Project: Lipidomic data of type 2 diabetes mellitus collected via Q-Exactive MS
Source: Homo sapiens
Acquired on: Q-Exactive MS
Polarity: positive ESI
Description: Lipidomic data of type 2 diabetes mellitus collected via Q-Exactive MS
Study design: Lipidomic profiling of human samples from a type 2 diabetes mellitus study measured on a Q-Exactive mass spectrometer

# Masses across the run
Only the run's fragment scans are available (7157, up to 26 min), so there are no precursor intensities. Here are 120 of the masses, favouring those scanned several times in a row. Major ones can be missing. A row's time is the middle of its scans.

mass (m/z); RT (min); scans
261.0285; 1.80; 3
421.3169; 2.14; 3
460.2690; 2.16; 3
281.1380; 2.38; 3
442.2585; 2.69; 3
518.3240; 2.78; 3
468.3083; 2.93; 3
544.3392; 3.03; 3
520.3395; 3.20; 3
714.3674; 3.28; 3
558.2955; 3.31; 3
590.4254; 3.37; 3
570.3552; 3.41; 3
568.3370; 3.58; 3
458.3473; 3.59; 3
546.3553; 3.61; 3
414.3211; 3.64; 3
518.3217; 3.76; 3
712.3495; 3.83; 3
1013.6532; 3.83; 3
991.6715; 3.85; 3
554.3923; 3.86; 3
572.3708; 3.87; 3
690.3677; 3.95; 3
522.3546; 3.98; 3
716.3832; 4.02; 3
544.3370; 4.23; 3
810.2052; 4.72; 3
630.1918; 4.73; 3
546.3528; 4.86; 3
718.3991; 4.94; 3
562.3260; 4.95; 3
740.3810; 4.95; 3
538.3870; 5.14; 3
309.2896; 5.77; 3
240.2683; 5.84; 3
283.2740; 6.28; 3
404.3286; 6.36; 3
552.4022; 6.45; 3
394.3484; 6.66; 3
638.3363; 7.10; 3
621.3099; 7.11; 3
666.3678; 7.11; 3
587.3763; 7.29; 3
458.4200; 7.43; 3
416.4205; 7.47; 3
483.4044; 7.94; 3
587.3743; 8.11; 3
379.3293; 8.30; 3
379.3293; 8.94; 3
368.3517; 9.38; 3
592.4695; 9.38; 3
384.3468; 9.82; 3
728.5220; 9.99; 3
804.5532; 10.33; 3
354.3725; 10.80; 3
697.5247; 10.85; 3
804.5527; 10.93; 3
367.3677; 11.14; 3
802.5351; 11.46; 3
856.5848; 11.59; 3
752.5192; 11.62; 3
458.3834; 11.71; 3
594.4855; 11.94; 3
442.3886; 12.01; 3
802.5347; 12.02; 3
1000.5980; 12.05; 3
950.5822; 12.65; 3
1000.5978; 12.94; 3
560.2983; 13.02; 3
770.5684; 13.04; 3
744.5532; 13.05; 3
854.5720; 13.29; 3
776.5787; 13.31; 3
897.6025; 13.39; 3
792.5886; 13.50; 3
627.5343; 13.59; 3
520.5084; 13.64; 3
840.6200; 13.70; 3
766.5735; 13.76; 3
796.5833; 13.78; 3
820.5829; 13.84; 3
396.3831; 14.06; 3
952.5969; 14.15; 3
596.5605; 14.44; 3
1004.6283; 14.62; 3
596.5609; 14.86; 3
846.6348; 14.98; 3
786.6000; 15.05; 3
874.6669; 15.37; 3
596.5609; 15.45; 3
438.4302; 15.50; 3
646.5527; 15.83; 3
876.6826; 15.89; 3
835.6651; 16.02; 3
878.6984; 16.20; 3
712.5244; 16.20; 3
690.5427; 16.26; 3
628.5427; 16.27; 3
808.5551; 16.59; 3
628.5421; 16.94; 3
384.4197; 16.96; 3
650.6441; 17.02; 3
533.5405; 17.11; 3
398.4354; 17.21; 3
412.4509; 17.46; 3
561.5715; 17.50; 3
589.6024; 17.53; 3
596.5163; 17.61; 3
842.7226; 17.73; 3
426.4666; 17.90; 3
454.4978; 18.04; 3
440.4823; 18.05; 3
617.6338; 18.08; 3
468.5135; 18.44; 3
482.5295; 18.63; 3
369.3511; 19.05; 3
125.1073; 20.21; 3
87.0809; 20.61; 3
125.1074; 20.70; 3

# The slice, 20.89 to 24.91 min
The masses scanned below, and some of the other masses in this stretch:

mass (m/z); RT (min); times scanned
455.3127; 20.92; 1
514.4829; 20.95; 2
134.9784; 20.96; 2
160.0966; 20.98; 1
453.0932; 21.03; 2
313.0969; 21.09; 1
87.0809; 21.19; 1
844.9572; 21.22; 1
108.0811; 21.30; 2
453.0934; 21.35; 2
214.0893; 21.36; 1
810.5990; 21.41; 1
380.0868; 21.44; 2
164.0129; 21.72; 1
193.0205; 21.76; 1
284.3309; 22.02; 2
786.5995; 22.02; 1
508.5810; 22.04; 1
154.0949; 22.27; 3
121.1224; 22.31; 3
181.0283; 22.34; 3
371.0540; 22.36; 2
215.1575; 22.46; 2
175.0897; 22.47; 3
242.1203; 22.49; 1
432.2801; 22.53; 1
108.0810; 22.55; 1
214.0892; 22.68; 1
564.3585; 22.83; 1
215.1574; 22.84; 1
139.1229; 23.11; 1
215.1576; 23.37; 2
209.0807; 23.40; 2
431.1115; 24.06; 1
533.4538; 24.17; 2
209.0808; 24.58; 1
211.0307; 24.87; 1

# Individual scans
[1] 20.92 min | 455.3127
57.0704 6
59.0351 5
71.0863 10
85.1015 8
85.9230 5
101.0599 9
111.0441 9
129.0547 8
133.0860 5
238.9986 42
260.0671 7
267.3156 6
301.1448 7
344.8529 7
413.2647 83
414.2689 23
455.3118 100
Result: The ion is C27H44NaO4+. This ion alone may not settle the call.

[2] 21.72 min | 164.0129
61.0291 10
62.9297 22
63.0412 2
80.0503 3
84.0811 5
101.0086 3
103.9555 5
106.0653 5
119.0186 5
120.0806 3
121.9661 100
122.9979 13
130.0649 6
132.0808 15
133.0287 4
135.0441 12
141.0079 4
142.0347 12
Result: Losses from the precursor: C3H6 to 121.9661. Small ions: 61.0291 C2H5O2+.

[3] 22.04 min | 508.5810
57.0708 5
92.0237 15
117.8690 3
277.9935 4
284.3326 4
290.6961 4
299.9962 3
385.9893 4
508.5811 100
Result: Ion formula probably C35H74N+.

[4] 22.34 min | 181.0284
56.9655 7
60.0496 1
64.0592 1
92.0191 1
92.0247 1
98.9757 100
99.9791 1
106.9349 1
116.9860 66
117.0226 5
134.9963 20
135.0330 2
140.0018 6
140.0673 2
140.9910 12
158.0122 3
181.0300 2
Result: Likely calcium adduct ion: CaC6H9N2O2+.

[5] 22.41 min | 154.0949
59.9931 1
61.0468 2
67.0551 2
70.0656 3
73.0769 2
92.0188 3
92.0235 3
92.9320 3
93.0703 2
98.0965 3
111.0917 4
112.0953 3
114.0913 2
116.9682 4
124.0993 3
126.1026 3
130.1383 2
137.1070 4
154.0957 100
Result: The ion is C5H13N3NaO+. This ion alone may not settle the call.

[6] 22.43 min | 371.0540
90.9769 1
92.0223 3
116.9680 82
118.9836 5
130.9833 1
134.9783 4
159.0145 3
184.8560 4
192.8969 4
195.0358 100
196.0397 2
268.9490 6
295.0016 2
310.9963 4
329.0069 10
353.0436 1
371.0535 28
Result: Reads as metal adduct ion.

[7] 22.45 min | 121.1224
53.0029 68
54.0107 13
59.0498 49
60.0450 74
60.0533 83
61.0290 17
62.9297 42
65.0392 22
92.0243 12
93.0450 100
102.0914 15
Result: Not annotated.

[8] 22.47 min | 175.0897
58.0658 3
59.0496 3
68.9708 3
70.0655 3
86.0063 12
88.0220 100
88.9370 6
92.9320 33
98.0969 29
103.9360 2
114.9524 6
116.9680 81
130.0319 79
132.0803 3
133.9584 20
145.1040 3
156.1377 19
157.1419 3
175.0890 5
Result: Likely formula C7H14N2OS ([M+H]+, ion C7H15N2OS+).
Peak formulas, by exact mass: 175.0890: C7H15N2OS+ (precursor); 130.0319: C5H8NOS+; 98.0969: C6H12N+; 88.0220: C3H6NS+; 86.0063: C3H4NS+
Structure candidates for C7H14N2OS [M+H]+, most likely first: N,N-dimethylmorpholine-4-carbothioamide, CN(C)C(=S)N1CCOCC1: 0.39; none of these: 0.61

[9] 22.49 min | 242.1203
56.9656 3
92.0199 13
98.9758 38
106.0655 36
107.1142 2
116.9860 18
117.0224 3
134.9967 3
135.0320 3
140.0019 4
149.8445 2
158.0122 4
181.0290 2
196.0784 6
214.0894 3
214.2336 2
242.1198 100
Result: Losses from the precursor: C2H6O to 196.0784. Small ions: 106.0655 C7H8N+.

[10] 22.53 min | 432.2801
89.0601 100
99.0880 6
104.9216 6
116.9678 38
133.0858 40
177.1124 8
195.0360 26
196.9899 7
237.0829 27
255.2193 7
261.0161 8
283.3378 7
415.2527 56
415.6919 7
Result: Ion formula probably C18H42NO10+. This spectrum alone may not be enough to confirm it.

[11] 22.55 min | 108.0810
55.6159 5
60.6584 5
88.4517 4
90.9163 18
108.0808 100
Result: The ion is C7H10N+. A better scan would help confirm this.

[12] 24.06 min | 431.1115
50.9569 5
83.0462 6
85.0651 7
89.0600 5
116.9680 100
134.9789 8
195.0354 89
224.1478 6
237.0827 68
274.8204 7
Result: Small ions: 89.0600 C4H9O2+, 85.0651 C5H9O+.

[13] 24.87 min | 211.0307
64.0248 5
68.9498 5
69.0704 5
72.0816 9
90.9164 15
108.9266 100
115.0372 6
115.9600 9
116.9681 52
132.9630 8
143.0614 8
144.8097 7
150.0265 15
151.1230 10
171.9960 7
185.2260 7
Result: Reads as inorganic or metal-containing ion.

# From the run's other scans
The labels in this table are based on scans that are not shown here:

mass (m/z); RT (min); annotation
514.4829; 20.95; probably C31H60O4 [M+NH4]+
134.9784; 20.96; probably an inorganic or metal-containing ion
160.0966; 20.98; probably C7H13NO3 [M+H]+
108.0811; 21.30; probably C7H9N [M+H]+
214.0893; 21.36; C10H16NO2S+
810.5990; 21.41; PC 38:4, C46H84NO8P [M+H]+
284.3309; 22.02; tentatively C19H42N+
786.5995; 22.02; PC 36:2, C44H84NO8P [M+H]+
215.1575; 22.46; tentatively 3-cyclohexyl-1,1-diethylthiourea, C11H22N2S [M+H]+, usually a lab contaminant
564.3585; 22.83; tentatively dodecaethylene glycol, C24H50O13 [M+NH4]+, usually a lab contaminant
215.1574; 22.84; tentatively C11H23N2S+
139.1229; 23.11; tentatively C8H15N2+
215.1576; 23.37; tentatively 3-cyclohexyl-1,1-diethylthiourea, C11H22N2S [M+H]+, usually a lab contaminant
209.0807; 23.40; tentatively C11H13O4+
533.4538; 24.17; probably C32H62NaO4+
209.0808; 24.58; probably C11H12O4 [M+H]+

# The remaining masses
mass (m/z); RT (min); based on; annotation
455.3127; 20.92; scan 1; probably C27H44NaO4+
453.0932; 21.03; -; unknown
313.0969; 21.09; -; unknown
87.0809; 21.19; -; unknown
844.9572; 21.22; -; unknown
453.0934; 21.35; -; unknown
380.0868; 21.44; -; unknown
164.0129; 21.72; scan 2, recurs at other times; unknown (perhaps background, or a peak's tail)
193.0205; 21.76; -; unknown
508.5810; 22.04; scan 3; tentatively C35H74N+
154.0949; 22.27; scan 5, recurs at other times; probably C5H13N3NaO+ (perhaps background, or a peak's tail)
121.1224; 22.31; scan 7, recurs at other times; unknown (perhaps background, or a peak's tail)
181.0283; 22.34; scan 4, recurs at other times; probably a calcium adduct ion (perhaps background, or a peak's tail)
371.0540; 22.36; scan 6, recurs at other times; probably a metal adduct ion (perhaps background, or a peak's tail)
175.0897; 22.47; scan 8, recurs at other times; probably C7H14N2OS [M+H]+ (perhaps background, or a peak's tail)
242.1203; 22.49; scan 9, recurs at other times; unknown (perhaps background, or a peak's tail)
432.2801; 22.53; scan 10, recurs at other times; tentatively C18H42NO10+ (perhaps background, or a peak's tail)
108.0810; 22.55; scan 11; probably C7H10N+
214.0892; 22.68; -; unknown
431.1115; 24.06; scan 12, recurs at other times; unknown (perhaps background, or a peak's tail)
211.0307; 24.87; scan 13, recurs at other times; probably an inorganic or metal-containing ion (perhaps background, or a peak's tail)